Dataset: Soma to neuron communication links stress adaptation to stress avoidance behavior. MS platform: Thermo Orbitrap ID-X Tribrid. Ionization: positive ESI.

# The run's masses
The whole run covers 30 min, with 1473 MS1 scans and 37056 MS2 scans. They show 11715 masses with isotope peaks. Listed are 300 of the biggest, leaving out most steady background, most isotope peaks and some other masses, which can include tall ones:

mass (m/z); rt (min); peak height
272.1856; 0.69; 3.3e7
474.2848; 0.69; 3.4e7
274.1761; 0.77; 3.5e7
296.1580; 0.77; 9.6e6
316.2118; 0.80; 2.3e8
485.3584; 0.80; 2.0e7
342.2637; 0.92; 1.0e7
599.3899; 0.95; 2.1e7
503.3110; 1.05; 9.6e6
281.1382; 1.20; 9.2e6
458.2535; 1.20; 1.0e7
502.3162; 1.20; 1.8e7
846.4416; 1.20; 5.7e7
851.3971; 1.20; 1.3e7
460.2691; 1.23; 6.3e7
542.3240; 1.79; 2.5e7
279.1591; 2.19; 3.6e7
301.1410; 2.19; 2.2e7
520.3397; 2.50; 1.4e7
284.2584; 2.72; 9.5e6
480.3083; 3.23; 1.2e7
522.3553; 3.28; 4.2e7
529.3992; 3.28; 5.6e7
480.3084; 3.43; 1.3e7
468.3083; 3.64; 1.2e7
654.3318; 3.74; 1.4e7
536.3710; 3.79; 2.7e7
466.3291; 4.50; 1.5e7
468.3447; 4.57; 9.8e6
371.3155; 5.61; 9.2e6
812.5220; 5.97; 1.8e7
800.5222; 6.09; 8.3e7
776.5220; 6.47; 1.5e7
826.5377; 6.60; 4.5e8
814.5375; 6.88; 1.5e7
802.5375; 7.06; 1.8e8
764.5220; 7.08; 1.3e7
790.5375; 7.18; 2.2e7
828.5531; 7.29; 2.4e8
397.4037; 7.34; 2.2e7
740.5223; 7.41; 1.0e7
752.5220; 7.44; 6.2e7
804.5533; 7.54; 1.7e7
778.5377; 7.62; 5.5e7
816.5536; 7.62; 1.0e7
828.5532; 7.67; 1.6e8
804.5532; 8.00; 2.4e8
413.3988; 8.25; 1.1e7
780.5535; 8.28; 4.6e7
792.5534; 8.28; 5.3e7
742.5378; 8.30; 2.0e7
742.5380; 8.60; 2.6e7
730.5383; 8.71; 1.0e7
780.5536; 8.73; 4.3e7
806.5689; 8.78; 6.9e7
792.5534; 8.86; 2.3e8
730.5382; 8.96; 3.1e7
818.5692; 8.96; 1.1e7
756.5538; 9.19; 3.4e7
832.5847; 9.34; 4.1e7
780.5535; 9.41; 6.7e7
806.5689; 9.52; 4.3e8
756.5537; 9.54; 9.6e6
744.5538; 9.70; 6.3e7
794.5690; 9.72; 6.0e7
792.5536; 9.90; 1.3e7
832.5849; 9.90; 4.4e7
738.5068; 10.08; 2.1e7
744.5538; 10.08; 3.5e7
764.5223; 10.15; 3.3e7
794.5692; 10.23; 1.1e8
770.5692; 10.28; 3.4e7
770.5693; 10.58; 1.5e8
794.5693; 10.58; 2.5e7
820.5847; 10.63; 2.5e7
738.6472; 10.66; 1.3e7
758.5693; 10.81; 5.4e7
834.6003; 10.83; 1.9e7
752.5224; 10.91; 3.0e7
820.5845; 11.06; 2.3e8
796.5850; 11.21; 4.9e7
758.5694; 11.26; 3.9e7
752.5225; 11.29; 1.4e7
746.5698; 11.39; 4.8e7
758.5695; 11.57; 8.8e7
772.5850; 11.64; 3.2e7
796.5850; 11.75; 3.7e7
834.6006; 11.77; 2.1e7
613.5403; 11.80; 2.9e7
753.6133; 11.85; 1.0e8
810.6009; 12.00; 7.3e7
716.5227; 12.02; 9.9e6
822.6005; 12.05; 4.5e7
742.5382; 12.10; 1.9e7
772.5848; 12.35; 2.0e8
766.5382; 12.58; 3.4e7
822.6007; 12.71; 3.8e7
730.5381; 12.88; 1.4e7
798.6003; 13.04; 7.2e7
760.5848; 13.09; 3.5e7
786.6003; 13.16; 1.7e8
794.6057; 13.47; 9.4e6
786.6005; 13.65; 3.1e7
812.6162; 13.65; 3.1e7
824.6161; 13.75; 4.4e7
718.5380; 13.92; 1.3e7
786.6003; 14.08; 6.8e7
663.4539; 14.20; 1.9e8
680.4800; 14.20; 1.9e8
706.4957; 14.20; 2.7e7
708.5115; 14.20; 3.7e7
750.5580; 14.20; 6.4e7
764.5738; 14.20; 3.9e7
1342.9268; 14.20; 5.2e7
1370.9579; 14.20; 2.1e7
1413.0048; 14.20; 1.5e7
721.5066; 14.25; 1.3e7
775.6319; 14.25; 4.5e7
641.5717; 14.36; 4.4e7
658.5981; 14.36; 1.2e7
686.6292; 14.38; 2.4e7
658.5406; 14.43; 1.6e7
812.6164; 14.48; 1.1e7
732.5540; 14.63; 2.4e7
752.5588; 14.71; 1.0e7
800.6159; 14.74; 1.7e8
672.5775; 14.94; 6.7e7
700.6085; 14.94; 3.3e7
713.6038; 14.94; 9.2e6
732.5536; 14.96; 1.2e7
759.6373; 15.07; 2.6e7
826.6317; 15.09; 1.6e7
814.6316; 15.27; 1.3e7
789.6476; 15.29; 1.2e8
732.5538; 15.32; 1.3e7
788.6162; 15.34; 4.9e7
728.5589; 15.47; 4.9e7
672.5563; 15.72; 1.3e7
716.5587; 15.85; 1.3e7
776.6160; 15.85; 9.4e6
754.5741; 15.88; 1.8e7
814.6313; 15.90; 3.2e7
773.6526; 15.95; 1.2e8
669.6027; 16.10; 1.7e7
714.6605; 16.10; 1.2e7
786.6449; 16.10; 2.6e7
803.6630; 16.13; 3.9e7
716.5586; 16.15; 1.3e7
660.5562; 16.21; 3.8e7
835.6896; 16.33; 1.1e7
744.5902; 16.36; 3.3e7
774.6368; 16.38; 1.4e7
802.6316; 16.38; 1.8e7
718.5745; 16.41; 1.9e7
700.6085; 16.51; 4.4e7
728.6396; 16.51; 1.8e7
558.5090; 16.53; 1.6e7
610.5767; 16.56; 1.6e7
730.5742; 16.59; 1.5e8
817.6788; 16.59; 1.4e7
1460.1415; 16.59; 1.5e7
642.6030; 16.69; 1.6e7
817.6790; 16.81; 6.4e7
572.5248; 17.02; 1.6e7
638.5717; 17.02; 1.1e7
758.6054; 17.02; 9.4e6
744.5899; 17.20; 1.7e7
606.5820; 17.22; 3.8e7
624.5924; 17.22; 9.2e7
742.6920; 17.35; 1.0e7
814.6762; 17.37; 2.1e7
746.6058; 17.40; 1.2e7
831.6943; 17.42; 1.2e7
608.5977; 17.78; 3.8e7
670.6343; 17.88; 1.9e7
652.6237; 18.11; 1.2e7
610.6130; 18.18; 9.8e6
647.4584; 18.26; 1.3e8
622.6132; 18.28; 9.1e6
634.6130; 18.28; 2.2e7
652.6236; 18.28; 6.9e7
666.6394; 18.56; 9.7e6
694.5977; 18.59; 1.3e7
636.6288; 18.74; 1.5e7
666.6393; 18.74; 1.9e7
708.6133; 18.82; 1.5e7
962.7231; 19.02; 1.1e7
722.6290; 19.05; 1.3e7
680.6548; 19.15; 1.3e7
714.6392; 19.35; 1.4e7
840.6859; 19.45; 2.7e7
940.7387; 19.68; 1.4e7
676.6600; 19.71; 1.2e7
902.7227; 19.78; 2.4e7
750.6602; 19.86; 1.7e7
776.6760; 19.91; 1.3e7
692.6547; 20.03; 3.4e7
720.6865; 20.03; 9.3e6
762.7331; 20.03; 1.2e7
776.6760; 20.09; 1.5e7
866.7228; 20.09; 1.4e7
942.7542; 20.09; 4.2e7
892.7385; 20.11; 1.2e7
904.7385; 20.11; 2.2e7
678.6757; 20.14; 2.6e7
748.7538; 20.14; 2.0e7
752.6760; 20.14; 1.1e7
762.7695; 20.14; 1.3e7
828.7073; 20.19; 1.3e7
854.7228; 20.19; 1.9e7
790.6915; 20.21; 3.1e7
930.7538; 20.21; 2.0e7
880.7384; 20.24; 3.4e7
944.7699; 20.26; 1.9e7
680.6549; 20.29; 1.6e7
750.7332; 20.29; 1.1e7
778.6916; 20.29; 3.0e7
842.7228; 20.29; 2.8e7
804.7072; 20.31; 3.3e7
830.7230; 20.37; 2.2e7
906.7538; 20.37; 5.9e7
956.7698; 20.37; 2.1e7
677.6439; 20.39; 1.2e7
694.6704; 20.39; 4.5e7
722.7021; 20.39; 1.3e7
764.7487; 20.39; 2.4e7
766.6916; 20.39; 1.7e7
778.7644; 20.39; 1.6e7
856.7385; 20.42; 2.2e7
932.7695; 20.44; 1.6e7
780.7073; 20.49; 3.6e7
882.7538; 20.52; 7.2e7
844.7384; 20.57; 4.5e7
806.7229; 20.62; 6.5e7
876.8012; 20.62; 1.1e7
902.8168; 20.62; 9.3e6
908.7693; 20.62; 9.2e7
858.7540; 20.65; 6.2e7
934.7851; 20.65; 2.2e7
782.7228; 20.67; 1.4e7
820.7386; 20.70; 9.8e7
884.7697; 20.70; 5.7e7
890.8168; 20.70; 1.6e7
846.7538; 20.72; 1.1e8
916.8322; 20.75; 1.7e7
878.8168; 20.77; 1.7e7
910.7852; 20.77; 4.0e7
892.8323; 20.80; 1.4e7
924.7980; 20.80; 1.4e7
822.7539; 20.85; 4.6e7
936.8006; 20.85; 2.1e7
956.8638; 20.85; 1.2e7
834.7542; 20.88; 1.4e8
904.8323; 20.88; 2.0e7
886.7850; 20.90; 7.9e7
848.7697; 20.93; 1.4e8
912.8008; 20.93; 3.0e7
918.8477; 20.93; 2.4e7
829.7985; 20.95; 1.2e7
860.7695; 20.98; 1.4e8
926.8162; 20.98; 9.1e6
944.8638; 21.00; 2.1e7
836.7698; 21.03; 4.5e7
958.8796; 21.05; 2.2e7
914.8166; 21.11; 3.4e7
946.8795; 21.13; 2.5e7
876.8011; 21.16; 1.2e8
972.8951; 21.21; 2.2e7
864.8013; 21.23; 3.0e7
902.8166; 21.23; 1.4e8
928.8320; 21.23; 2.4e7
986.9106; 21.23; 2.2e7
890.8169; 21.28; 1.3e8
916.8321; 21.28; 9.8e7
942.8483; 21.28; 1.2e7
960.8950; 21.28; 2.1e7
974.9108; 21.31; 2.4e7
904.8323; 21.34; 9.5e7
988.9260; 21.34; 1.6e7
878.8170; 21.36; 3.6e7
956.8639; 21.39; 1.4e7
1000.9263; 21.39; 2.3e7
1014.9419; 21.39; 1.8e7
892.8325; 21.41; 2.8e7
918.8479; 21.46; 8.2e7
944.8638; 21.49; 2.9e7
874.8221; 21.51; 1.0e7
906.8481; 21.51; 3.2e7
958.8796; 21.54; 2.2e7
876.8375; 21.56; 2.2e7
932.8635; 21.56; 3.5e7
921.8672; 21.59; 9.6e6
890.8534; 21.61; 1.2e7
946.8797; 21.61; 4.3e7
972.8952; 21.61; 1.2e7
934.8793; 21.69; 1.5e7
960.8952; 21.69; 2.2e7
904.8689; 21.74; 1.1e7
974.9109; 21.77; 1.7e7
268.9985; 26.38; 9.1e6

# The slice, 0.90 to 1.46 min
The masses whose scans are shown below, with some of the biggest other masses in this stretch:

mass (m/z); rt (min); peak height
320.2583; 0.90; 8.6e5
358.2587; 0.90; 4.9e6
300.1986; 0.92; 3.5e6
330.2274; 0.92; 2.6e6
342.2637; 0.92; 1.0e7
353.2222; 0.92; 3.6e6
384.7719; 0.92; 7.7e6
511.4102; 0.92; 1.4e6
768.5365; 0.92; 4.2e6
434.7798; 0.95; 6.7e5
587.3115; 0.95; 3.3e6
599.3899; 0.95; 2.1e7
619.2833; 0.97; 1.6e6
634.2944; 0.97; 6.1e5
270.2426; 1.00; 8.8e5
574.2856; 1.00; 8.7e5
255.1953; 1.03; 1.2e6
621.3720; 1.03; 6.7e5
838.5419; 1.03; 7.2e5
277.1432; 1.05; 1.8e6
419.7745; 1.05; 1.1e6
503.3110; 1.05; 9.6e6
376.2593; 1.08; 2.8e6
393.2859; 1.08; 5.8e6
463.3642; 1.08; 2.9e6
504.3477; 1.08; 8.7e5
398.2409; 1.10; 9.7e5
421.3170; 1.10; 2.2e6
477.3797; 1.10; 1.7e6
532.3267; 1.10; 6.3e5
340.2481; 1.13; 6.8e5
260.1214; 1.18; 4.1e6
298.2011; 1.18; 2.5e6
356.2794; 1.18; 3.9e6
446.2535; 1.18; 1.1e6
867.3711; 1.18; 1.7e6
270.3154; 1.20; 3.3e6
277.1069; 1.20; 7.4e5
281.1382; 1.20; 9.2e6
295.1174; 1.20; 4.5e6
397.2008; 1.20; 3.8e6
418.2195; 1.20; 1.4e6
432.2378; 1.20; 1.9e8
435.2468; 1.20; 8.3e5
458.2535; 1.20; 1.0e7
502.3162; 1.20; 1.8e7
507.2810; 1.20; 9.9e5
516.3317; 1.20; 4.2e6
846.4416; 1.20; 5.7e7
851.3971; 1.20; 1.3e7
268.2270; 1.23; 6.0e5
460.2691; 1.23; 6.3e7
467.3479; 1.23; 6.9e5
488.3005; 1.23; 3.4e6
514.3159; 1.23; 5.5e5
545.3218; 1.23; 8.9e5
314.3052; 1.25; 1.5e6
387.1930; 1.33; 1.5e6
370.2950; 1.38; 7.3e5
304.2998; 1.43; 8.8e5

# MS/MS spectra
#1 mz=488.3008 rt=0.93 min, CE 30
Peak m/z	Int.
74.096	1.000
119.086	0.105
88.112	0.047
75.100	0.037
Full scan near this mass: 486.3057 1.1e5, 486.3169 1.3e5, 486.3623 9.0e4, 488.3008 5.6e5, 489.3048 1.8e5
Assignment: Best ion formula, uncertain: C28H42NO6+. This scan alone may not settle the call. (p = 0.83).
Assigned peaks: 74.096 C4H12N+ | 88.112 C5H14N+ | 119.086 C9H11+

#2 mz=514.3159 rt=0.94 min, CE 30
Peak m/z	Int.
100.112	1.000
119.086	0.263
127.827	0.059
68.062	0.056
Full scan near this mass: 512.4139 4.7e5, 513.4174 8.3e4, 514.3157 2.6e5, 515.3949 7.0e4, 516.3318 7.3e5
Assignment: Best ion formula, uncertain: C30H44NO6+. (p = 0.72).
Assigned peaks: 100.112 C6H14N+ | 119.086 C9H11+

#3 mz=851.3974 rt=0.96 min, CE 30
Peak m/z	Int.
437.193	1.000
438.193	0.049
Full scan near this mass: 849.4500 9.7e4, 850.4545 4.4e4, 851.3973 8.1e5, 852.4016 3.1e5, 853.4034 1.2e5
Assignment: Best ion formula, uncertain: C48H60NaO12+. (p = 0.62).
Assigned peaks: 437.193 C24H30NaO6+

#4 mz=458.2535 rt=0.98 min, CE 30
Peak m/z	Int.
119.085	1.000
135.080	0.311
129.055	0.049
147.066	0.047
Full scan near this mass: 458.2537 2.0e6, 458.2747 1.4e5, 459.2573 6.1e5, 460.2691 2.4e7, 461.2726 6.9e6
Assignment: By mass alone: 135.080 C9H11O+, 119.085 C9H11+. No confident formula. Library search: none.

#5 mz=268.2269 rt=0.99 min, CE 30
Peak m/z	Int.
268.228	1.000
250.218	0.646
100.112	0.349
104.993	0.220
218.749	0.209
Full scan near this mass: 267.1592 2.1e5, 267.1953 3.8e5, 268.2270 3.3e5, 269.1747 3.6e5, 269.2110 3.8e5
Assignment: Best ion formula, uncertain: C16H30NO2+.

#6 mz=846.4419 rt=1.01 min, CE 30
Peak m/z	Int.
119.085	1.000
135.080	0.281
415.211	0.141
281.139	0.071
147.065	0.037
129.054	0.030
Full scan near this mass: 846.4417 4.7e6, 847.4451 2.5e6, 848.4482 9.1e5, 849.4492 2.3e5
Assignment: Appears at about the same time as scan 3, and together they fit one molecule, C48H60O12, as [M+Na]+ there and [M+NH4]+ here. The ion is then C48H64NO12+.
Assigned peaks: 119.085 C9H11+ | 135.080 C9H11O+ | 281.139 C15H21O5+ | 415.211 C24H31O6+

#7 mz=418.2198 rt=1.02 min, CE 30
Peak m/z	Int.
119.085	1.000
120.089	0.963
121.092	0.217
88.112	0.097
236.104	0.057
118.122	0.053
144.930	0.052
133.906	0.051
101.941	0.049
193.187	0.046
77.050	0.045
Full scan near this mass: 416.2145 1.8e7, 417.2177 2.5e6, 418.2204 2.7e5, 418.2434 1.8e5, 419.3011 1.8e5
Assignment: By mass alone: 119.085 C9H11+, 118.122 C6H16NO+, 88.112 C5H14N+. No confident formula. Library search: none. The spectrum may be mixed.

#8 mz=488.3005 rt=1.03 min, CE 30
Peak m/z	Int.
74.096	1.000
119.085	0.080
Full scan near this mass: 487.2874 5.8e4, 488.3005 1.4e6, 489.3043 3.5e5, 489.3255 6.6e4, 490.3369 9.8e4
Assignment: Best ion formula, uncertain: C28H42NO6+. This scan alone may not settle the call. (p = 0.79).
Assigned peaks: 74.096 C4H12N+ | 119.085 C9H11+

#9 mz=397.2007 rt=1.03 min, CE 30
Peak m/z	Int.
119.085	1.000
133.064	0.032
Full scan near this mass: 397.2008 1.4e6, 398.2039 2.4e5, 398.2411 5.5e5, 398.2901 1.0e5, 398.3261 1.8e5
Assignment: Ion formula C24H29O5+; adduct and structure open. (p = 0.96).
Assigned peaks: 119.085 C9H11+

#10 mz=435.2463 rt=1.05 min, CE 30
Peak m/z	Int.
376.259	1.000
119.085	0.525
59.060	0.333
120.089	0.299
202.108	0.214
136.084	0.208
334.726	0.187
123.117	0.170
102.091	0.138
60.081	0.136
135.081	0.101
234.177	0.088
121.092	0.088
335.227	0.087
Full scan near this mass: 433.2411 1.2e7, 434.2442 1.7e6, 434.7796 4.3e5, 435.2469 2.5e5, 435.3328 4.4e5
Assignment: By mass alone: 119.085 C9H11+, 102.091 C5H12NO+, 60.081 C3H10N+, 59.060 C2H7N2+. No confident formula. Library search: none. The spectrum may be mixed.

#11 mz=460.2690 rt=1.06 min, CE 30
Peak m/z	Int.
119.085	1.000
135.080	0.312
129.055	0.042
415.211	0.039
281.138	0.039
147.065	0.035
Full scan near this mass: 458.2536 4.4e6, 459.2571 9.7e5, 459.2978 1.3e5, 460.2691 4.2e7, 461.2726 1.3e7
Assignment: Precursor ion composition C26H38NO6+; no structure assigned.
Assigned peaks: 119.085 C9H11+ | 129.055 C6H9O3+ | 135.080 C9H11O+

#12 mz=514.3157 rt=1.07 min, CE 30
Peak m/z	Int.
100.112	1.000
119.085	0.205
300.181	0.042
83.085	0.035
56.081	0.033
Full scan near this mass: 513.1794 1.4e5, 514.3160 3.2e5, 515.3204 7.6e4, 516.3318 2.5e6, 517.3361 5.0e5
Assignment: Best ion formula, uncertain: C30H44NO6+. (p = 0.81).
Assigned peaks: 100.112 C6H14N+ | 119.085 C9H11+ | 300.181 C15H26NO5+

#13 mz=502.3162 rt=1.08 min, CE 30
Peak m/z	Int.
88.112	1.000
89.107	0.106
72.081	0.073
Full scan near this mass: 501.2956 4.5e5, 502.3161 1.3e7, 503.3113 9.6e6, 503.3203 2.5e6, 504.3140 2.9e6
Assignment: By mass alone: 89.107 C4H13N2+, 88.112 C5H14N+, 72.081 C4H10N+. No confident formula. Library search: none.

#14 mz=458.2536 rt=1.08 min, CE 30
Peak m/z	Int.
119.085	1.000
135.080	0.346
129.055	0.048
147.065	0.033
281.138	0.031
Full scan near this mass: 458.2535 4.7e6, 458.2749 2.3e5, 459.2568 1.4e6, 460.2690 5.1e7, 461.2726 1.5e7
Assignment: Level 4: C26H36NO6+.
Assigned peaks: 119.085 C9H11+ | 129.055 C6H9O3+ | 135.080 C9H11O+

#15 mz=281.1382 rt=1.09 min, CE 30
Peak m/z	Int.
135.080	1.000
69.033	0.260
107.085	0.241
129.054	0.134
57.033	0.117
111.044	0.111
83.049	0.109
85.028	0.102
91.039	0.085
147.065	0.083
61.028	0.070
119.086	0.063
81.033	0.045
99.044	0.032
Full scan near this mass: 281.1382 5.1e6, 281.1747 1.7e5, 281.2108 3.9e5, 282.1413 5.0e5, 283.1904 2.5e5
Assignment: Ion formula C15H21O5+; adduct and structure open. (p = 1.00).
Candidates for C15H22O6 [M+H-H2O]+, with the chance of each: Cc1ccc(C2OC(CO)C(O)C(C(O)CO)O2)cc1C, p=0.27 | Cc1ccc(C2OCC(O)C(C(O)C(O)CO)O2)cc1C, p=0.09 | Cc1ccc(C2OCC(O)C(C(O)C(O)CO)O2)c(C)c1, p=0.07 | something else, p=0.57
Assigned peaks: 57.033 C3H5O+ | 61.028 C2H5O2+ | 69.033 C4H5O+ | 81.033 C5H5O+ | 83.049 C5H7O+ | 85.028 C4H5O2+ | 91.039 C3H7O3+ | 107.085 C8H11+ | 111.044 C6H7O2+ | 119.086 C9H11+ | 129.054 C6H9O3+ | 135.080 C9H11O+ | 147.065 C6H11O4+

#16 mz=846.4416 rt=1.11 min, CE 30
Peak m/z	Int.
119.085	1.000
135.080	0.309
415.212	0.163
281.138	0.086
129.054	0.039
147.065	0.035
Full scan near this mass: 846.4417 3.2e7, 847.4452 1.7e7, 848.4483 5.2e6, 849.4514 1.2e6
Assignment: Comes out with scan 3, and the two masses fit one molecule, C48H60O12, as [M+Na]+ there and [M+NH4]+ here. So this ion is probably C48H64NO12+.
Assigned peaks: 119.085 C9H11+ | 135.080 C9H11O+ | 281.138 C15H21O5+ | 415.212 C24H31O6+

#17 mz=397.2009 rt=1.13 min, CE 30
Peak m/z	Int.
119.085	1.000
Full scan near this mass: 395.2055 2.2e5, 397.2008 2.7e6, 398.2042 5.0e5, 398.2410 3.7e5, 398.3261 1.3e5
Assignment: Ion formula C24H29O5+; adduct and structure open. (p = 0.96).
Assigned peaks: 119.085 C9H11+

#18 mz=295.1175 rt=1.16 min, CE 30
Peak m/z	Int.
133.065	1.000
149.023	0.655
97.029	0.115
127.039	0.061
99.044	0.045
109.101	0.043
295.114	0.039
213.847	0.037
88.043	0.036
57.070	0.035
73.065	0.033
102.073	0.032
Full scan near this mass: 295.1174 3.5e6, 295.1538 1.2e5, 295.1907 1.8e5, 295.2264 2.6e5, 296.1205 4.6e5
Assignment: Ion formula C15H19O6+; adduct and structure open. (p = 0.99).
Assigned peaks: 97.029 C5H5O2+ | 99.044 C5H7O2+ | 109.101 C8H13+ | 127.039 C6H7O3+ | 133.065 C9H9O+ | 149.023 C8H5O3+

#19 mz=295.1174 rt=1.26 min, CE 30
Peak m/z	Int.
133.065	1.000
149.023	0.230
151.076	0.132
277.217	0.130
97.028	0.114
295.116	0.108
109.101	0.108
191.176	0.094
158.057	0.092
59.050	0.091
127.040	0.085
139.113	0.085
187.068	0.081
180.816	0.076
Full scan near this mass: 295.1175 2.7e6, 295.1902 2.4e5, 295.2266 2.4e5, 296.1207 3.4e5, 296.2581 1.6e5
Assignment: Ion formula C15H19O6+; adduct and structure open. (p = 0.99).
Assigned peaks: 59.050 C3H7O+ | 97.028 C5H5O2+ | 109.101 C8H13+ | 127.040 C6H7O3+ | 133.065 C9H9O+ | 149.023 C8H5O3+ | 151.076 C9H11O2+ | 295.116 C15H19O6+ (precursor)

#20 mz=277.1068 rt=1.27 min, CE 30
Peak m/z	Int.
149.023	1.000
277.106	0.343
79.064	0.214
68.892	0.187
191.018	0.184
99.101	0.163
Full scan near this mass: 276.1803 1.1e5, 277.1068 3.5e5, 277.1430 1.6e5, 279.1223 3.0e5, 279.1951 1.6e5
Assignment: Ion formula C15H17O5+; adduct and structure open. This scan alone may not settle the call. (p = 0.96).
Assigned peaks: 149.023 C8H5O3+ | 277.106 C15H17O5+ (precursor)

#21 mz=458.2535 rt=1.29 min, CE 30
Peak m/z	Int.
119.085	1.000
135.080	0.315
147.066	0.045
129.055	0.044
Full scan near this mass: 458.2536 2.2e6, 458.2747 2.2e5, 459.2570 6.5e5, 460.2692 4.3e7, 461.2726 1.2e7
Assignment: The ion is best explained as C26H36NO6+.
Assigned peaks: 119.085 C9H11+ | 129.055 C6H9O3+ | 135.080 C9H11O+ | 147.066 C6H11O4+

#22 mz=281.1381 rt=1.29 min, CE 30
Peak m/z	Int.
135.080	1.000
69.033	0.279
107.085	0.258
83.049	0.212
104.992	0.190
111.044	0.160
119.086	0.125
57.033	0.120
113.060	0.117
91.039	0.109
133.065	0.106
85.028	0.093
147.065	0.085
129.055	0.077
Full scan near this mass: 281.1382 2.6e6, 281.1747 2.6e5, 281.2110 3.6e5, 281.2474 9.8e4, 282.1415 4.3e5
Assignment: Ion formula C15H21O5+; adduct and structure open. (p = 1.00).
Candidates for C15H22O6 [M+H-H2O]+, with the chance of each: Cc1ccc(C2OC(CO)C(O)C(C(O)CO)O2)cc1C, p=0.27 | Cc1ccc(C2OCC(O)C(C(O)C(O)CO)O2)cc1C, p=0.09 | Cc1ccc(C2OCC(O)C(C(O)C(O)CO)O2)c(C)c1, p=0.07 | something else, p=0.57
Assigned peaks: 57.033 C3H5O+ | 69.033 C4H5O+ | 83.049 C5H7O+ | 85.028 C4H5O2+ | 91.039 C3H7O3+ | 107.085 C8H11+ | 111.044 C6H7O2+ | 113.060 C6H9O2+ | 119.086 C9H11+ | 129.055 C6H9O3+ | 133.065 C9H9O+ | 135.080 C9H11O+ | 147.065 C6H11O4+

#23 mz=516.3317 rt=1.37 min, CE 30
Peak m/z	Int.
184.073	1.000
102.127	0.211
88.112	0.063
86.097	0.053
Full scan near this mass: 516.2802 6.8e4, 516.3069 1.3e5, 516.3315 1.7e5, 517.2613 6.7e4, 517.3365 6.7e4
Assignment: Tentative formulas, best first: C30H46NO6+ 0.79. Assuming C30H46NO6+: assigned product ions: 102.127 C6H16N+, 88.112 C5H14N+, 86.097 C5H12N+. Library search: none. The spectrum may be mixed.

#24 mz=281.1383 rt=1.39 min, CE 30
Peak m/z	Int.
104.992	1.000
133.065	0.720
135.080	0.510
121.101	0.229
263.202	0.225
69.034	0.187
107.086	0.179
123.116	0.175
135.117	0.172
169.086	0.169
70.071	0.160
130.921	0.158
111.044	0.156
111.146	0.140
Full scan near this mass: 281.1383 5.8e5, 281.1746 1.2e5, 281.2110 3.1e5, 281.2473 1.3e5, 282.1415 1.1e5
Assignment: Best ion formula, uncertain: C15H21O5+. (p = 0.81) The spectrum may be mixed.
Candidates for C15H20O5 [M+H]+, with the chance of each: Phaseic acid, CC(C=CC1(O)C2(C)COC1(C)CC(=O)C2)=CC(=O)O, p=0.20 | something else, p=0.80
Assigned peaks: 69.034 C4H5O+ | 107.086 C8H11+ | 111.044 C6H7O2+ | 121.101 C9H13+ | 123.116 C9H15+ | 133.065 C9H9O+ | 135.080 C9H11O+ | 135.117 C10H15+ | 169.086 C9H13O3+

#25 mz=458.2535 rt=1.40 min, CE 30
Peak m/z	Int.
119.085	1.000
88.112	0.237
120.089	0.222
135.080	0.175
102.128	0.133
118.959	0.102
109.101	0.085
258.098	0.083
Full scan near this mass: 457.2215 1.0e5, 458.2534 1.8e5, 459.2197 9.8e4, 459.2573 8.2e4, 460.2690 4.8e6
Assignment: Tentative formulas, best first: C26H36NO6+ 0.82. Top candidate: [M+H]+ of C26H35NO6. Assuming C26H36NO6+: peaks explained: 258.098 C11H16NO6+, 135.080 C9H11O+, 119.085 C9H11+, 109.101 C8H13+, 102.128 C6H16N+, 88.112 C5H14N+. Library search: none. The spectrum may be mixed.

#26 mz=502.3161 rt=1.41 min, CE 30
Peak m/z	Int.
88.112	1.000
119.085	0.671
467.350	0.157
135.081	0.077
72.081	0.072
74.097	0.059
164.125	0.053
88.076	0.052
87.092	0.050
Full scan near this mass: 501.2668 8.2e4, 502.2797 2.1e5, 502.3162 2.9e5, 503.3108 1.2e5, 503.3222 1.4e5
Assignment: By mass alone: 119.085 C9H11+, 88.112 C5H14N+, 88.076 C4H10NO+, 87.092 C4H11N2+, 74.097 C4H12N+, 72.081 C4H10N+. No confident formula. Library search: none. The spectrum may be mixed.

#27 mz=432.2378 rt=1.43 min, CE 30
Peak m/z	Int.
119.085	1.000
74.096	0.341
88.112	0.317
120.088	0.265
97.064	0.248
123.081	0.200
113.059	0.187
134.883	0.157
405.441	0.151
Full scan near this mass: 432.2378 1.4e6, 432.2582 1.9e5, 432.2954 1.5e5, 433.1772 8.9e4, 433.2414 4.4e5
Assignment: Best ion formula, uncertain: C24H34NO6+. This scan alone may not settle the call. (p = 0.82).
Assigned peaks: 74.096 C4H12N+ | 88.112 C5H14N+ | 97.064 C6H9O+ | 113.059 C6H9O2+ | 119.085 C9H11+

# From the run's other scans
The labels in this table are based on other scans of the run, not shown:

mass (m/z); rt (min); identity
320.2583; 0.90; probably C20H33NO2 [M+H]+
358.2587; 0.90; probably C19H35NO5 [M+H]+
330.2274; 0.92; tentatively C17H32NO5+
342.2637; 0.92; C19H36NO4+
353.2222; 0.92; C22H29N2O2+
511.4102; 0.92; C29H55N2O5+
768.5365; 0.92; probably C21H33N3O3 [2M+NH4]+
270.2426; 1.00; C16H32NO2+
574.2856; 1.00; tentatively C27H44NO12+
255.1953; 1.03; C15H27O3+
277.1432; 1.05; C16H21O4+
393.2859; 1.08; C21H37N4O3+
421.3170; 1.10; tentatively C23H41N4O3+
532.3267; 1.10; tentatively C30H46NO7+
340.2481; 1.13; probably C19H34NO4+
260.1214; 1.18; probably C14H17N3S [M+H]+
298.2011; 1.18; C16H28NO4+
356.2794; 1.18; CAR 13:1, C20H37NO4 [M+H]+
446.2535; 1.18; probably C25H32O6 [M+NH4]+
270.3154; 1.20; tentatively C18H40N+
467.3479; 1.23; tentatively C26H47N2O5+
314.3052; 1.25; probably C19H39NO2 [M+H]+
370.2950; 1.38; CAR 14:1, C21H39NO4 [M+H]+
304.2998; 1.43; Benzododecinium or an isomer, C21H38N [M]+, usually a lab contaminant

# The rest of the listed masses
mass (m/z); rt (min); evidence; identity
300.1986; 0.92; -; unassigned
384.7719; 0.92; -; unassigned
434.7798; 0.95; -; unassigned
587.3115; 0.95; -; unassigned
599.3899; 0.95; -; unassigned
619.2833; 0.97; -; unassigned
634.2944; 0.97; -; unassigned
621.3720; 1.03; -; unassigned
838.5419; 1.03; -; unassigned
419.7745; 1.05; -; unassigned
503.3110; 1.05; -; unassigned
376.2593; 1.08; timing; probably [M+H]+ of the molecule that gives 393.2859 (C21H33N3O3)
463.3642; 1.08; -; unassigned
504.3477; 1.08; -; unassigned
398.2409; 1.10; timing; probably [M+Na]+ of the molecule that gives 393.2859 (C21H33N3O3)
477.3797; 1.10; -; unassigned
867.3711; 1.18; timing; probably [2M+K]+ of the molecule that gives 432.2378 (tentatively C24H30O6)
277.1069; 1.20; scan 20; probably C15H17O5+
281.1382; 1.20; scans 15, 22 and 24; C15H21O5+
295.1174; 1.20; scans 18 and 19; C15H19O6+
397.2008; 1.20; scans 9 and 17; C24H29O5+
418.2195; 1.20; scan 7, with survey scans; probably an isotope peak of 415.2113
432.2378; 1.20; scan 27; tentatively C24H34NO6+, which with 851.3971, 846.4416 and 867.3711 fits [M+NH4]+ of C24H30O6
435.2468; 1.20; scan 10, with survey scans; probably an isotope peak of 432.2378
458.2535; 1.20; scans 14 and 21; C26H36NO6+
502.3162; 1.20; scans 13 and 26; unassigned
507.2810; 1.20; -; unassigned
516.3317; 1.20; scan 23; unassigned
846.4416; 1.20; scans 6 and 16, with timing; probably [2M+NH4]+ of the molecule that gives 432.2378 (tentatively C24H30O6)
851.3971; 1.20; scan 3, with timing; probably [2M+Na]+ of the molecule that gives 432.2378 (tentatively C24H30O6)
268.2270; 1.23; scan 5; tentatively C16H30NO2+
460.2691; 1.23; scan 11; C26H38NO6+
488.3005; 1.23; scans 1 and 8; tentatively C28H42NO6+
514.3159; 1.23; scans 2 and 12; tentatively C30H44NO6+
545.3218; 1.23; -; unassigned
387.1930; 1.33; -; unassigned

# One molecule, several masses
- At 1.08 min, 3 masses probably come from one molecule, C21H33N3O3: 393.2859 [M+NH4]+, 376.2593 [M+H]+ and 398.2409 [M+Na]+.
- At 1.20 min, 4 masses probably come from one molecule, C24H30O6: 432.2378 [M+NH4]+, 851.3971 [2M+Na]+, 846.4416 [2M+NH4]+ and 867.3711 [2M+K]+.